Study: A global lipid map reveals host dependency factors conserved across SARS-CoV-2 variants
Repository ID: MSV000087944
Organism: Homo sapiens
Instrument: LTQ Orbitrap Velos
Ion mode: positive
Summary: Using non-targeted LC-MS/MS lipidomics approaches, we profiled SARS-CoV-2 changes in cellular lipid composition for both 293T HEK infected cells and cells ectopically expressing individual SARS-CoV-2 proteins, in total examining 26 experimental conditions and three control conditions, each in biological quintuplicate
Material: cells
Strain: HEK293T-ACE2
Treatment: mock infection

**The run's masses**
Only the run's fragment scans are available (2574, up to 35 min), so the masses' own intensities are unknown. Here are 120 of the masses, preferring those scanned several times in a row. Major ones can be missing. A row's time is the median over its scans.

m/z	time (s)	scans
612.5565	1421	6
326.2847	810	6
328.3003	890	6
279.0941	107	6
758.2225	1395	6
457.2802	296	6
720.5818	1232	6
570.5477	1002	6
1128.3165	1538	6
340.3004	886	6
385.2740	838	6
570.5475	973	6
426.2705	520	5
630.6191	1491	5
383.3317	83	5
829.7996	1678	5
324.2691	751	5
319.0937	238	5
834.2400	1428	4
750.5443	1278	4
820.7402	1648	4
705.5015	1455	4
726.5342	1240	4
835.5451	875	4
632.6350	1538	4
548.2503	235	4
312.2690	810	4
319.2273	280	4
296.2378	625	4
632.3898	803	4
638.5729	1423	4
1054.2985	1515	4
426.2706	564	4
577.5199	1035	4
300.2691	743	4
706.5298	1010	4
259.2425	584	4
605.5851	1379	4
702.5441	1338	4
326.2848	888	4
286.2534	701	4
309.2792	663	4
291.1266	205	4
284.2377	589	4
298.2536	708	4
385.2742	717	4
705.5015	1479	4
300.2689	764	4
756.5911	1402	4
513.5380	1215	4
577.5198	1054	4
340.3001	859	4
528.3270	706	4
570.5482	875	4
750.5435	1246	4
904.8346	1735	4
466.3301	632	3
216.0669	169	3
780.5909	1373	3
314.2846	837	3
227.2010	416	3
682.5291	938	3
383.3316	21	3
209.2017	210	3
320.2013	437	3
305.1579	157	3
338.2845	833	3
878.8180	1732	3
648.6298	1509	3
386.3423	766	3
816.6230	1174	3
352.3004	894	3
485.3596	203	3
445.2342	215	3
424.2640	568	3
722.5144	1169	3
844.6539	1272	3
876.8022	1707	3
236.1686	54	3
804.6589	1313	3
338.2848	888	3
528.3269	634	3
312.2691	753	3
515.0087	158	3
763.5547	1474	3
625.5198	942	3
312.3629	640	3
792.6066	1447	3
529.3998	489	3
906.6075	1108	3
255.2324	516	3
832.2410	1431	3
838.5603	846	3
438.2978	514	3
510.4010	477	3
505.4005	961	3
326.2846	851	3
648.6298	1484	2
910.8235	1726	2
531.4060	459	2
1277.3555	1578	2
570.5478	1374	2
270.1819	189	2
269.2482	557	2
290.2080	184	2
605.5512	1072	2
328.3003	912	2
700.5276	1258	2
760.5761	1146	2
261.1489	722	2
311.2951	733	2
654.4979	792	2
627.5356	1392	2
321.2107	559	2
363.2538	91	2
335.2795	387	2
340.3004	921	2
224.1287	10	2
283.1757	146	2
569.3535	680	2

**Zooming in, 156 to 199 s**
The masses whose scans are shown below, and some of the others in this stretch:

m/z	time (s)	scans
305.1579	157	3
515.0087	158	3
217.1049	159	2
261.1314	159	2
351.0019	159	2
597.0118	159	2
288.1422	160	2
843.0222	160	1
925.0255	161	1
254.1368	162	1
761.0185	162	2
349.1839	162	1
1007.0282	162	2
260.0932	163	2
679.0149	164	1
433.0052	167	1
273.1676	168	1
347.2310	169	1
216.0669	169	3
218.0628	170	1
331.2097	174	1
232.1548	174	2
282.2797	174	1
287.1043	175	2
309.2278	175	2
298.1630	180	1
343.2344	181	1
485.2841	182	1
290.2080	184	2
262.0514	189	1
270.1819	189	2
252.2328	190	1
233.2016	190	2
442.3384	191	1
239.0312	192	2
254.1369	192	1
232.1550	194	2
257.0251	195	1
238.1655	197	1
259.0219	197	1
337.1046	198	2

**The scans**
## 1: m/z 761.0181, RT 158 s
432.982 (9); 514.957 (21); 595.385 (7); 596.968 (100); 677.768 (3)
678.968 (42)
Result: Probably not a sample metabolite as such: salt cluster ion, C18H27O18Na10+. A better scan would help confirm this.

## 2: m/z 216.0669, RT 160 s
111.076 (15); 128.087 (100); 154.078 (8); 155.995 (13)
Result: Tentatively 6-fluoro-dopa, NC(Cc1cc(O)c(O)cc1F)C(=O)O (C9H10FNO4, [M+H]+).
Annotated peaks:
- 128.087 C7H11FN+ (loss of C2O4)
Candidates for C9H10FNO4 [M+H]+, with the chance of each:
- 6-fluoro-dopa, NC(Cc1cc(O)c(O)cc1F)C(=O)O (60%)
- not listed (40%)

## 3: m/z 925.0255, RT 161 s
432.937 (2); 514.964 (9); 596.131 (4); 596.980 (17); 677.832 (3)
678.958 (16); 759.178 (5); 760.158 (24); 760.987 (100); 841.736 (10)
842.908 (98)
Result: Probably not a sample metabolite as such: salt cluster ion, C22H33O22Na12+. A better scan would help confirm this.

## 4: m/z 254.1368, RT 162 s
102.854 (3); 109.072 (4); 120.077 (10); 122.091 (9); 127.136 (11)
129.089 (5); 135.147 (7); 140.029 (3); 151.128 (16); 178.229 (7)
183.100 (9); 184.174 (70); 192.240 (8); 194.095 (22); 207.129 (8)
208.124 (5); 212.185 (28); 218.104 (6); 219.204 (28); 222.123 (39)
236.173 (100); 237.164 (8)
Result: Best ion formula, uncertain: C11H21NNaO4+. Another ion of the same compound would help confirm this. Some main peaks are unassigned, so the spectrum may be mixed.

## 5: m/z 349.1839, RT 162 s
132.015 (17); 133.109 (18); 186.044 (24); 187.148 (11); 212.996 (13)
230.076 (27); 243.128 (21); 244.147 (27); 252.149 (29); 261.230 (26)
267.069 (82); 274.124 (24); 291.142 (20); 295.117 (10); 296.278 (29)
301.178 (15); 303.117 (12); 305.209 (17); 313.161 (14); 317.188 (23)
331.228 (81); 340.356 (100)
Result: Best ion formula, uncertain: C14H30NaO8+. Another ion of the same compound would help confirm this. Some main peaks are unassigned, so the spectrum may be mixed.

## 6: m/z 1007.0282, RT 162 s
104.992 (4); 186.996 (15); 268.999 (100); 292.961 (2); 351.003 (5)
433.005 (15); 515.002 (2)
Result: Probably not a sample metabolite as such: salt cluster ion, C24H36O24Na13+.

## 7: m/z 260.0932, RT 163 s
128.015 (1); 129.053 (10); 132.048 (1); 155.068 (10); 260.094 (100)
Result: Best ion formula, uncertain: C9H19NNaO4S+.
Annotated peaks:
- 128.015 C3H7NNaOS+ (loss of C6H12O3)
- 129.053 C4H10NaO3+ (loss of C5H9NOS)
- 132.048 C5H10NOS+ (loss of C4H9NaO3)
- 155.068 C6H12NaO3+ (loss of C3H7NOS)
- 260.094 precursor

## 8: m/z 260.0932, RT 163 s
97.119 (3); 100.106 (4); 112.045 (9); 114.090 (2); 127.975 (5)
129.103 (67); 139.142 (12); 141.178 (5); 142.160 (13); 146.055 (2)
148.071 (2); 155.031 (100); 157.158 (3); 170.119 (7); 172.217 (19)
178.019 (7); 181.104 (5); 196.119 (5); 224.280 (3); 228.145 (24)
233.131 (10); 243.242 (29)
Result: Best ion formula, uncertain: C9H19NNaO4S+. A better scan would help confirm this. Some main peaks are unassigned, so the spectrum may be mixed.

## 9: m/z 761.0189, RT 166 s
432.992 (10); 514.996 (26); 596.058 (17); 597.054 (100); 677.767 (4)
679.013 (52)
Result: Probably not a sample metabolite as such: salt cluster ion, C18H27O18Na10+. A better scan would help confirm this.

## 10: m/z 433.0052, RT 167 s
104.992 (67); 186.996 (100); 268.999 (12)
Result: Probably not a sample metabolite as such: salt cluster ion, C10H15O10Na6+.

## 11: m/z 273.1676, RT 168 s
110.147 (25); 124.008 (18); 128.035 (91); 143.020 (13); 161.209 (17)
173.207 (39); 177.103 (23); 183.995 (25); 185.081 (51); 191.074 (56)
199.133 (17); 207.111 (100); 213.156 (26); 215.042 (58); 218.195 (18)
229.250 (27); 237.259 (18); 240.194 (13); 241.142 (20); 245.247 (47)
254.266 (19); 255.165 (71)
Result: Mass differences fit CH4O to 241.142.

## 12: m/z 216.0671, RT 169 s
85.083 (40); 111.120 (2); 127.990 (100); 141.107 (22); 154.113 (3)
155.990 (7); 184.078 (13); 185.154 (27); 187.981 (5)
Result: Best ion formula, uncertain: C9H11FNO4+.

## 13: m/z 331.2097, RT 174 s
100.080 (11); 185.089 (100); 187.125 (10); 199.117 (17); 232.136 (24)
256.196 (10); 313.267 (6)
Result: Ion formula C15H32NaO6+; adduct and structure open. Another ion of the same compound would help confirm this. Some main peaks are unassigned, so the spectrum may be mixed.

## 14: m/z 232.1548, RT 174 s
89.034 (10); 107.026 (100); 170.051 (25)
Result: Best ion formula, uncertain: C11H22NO4+. Some main peaks are unassigned, so the spectrum may be mixed.

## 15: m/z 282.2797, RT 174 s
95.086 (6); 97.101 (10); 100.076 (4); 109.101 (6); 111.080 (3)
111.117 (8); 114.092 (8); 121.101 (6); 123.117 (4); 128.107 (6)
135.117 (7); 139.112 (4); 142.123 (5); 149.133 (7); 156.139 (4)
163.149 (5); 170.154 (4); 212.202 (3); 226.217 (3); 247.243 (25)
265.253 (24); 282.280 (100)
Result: A weak lead: FA 18:1 amide, C18H35NO, [M+H]+.
Annotated peaks:
- 95.086 C7H11+ (loss of C11H25NO)
- 97.101 C7H13+ (loss of C11H23NO)
- 100.076 C5H10NO+ (loss of C13H26)
- 109.101 C8H13+ (loss of C10H23NO)
- 111.080 C7H11O+ (loss of C11H25N)
- 111.117 C8H15+ (loss of C10H21NO)
- 114.092 C6H12NO+ (loss of C12H24)
- 121.101 C9H13+
- 123.117 C9H15+ (loss of C9H21NO)
- 128.107 C7H14NO+ (loss of C11H22)
- 135.117 C10H15+
- 139.112 C9H15O+ (loss of C9H21N)
- 142.123 C8H16NO+ (loss of C10H20)
- 149.133 C11H17+
- 156.139 C9H18NO+ (loss of C9H18)
- 170.154 C10H20NO+ (loss of C8H16)
- 212.202 C13H26NO+ (loss of C5H10)
- 226.217 C14H28NO+ (loss of C4H8)
- 247.243 C18H31+ (loss of H2O + NH3)
- 265.253 C18H33O+ (loss of NH3)
- 282.280 precursor

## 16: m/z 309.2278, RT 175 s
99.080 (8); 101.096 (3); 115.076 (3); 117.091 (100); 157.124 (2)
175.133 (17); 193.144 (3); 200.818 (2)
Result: [M+H]+ of C15H32O6; a weak lead is PPG (5), CC(O)COC(C)COC(C)COC(C)COC(C)CO or something close to it.
Annotated peaks:
- 99.080 C6H11O+
- 117.091 C6H13O2+ (loss of C9H20O4)
- 175.133 C9H19O3+ (loss of C6H14O3)
Candidates for C15H32O6 [M+H]+, with the chance of each:
- PPG (5), CC(O)COC(C)COC(C)COC(C)COC(C)CO (20%)
- OCCCOCCCOCCCOCCCOCCCO (10%)
- CC(O)COCC(C)OC(C)COCC(C)OC(C)CO (8%)
- CC(O)COC(C)COCC(C)OCC(C)OCC(C)O (5%)
- CC(O)COCC(C)OCC(C)OCC(C)OCC(C)O (in silico) (3%)
- not listed (54%)

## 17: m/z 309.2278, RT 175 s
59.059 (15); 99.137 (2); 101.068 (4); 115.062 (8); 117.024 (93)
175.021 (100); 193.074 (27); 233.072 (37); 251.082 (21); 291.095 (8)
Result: Ion formula C15H33O6+; adduct and structure open. A better scan would help confirm this. Some main peaks are unassigned, so the spectrum may be mixed.

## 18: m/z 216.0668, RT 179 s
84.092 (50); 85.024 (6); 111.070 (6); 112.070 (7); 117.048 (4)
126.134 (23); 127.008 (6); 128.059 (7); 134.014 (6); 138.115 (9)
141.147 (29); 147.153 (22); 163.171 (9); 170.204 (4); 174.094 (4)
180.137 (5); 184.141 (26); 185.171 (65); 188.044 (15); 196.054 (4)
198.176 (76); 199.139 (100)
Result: Ion formula C7H15NNaO3S+; adduct and structure open. A better scan would help confirm this. Some main peaks are unassigned, so the spectrum may be mixed.

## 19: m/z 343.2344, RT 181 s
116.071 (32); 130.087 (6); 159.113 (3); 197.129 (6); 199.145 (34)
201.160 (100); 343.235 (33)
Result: Candidate ion formulas, none certain: C16H31N4O4+, score 0.84. Top candidate: [M+H]+ of C16H30N4O4. Under C16H31N4O4+: assigned ions: 201.160 C10H21N2O2+, 199.145 C10H19N2O2+, 197.129 C10H17N2O2+, 130.087 C6H12NO2+, 116.071 C5H10NO2+.

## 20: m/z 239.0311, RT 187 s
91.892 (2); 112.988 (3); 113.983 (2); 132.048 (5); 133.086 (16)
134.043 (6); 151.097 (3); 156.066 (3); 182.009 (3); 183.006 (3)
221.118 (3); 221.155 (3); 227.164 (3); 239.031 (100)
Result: No confident match or formula.

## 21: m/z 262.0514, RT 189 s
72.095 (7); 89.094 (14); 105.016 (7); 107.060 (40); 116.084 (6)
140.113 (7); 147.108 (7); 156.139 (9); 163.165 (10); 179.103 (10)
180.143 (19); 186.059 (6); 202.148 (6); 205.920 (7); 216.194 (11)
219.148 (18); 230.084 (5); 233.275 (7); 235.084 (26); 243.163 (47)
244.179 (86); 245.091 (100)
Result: Best ion formula, uncertain: C11H13NNaO3S+. Another ion of the same compound would help confirm this. Some main peaks are unassigned, so the spectrum may be mixed.

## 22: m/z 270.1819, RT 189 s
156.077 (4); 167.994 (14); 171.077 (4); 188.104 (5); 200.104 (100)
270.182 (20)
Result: Candidate ion formulas, none certain: C13H24N3O3+, score 0.83. Top candidate: [M+H]+ of C13H23N3O3. Under C13H24N3O3+: peaks explained: 200.104 C8H14N3O3+, 188.104 C7H14N3O3+, 171.077 C7H11N2O3+, 156.077 C6H10N3O2+.

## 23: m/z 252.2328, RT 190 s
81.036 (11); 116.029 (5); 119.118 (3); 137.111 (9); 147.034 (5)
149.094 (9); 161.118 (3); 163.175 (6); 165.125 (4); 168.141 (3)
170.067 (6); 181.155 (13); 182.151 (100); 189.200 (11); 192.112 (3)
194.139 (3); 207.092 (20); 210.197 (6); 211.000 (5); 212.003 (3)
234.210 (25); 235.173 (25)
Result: Best ion formula, uncertain: C16H30NO+. A better scan would help confirm this. Some main peaks are unassigned, so the spectrum may be mixed.

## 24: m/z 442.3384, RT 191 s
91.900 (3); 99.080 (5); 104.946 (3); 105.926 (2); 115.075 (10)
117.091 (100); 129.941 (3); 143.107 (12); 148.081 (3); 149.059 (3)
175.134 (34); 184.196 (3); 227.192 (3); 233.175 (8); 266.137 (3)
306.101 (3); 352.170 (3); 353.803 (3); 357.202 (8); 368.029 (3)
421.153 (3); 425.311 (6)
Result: Likely PPG (7), CC(O)COC(C)COC(C)COC(C)COC(C)COC(C)COC(C)CO (C21H44O8, [M+NH4]+).
Annotated peaks:
- 99.080 C6H11O+
- 115.075 C6H11O2+
- 117.091 C6H13O2+
- 143.107 C8H15O2+
- 175.134 C9H19O3+
- 233.175 C12H25O4+
- 425.311 C21H45O8+ (loss of NH3)
Candidates for C21H44O8 [M+NH4]+, with the chance of each:
- PPG (7), CC(O)COC(C)COC(C)COC(C)COC(C)COC(C)COC(C)CO (73%)
- CC(O)COCC(C)OCC(C)OCC(C)OCC(C)OCC(C)OCC(C)O (4%)
- not listed (23%)

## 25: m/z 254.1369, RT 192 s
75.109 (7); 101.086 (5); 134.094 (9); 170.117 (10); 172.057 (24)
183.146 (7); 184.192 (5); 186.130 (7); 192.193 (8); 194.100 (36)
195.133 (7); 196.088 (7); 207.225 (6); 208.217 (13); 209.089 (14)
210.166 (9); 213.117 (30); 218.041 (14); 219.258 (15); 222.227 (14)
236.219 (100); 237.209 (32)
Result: Best ion formula, uncertain: C11H21NNaO4+. Another ion of the same compound would help confirm this. Some main peaks are unassigned, so the spectrum may be mixed.

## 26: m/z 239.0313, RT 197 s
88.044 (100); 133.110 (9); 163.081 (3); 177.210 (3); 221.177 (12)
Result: Candidate ion formulas, none certain: C7H12O7P+, score 0.13.

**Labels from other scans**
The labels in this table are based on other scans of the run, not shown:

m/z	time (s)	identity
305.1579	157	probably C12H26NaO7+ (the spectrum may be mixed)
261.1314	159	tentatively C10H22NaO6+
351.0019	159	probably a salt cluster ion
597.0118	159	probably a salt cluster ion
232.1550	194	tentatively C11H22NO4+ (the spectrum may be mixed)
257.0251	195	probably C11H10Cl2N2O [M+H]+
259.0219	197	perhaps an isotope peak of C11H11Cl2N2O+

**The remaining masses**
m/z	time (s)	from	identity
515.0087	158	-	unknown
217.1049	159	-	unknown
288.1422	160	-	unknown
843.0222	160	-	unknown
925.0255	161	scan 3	probably a salt cluster ion
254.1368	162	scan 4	tentatively C11H21NNaO4+ (the spectrum may be mixed)
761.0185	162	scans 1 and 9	probably a salt cluster ion
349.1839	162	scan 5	tentatively C14H30NaO8+ (the spectrum may be mixed)
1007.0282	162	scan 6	probably a salt cluster ion
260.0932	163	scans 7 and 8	tentatively C9H19NNaO4S+
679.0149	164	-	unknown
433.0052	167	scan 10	probably a salt cluster ion
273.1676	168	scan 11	unknown
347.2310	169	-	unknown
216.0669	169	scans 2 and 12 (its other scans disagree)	tentatively 6-fluoro-dopa, C9H10FNO4 [M+H]+
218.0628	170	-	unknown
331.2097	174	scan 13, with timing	probably [M+Na]+ of the molecule that gives 309.2278 (tentatively PPG (5) or an isomer), usually a lab contaminant
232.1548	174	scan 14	tentatively C11H22NO4+ (the spectrum may be mixed)
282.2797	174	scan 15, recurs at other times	tentatively FA 18:1 amide, C18H35NO [M+H]+, usually a lab contaminant (perhaps background, or a peak's tail)
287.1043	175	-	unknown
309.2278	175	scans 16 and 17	tentatively PPG (5) or an isomer, C15H32O6 [M+H]+, usually a lab contaminant
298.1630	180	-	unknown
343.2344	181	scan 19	unknown
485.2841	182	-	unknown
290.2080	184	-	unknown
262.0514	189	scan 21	tentatively C11H13NNaO3S+ (the spectrum may be mixed)
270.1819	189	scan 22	unknown
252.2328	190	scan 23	tentatively C16H30NO+ (the spectrum may be mixed)
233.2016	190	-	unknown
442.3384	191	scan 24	likely PPG (7), C21H44O8 [M+NH4]+, usually a lab contaminant
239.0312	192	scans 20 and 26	unknown
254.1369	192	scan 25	tentatively C11H21NNaO4+ (the spectrum may be mixed)
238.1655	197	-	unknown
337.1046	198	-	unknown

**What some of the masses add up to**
- At 175 s, 2 masses probably come from one molecule, tentatively PPG (5) or an isomer (C15H32O6), usually a lab contaminant: 309.2278 [M+H]+ and 331.2097 [M+Na]+.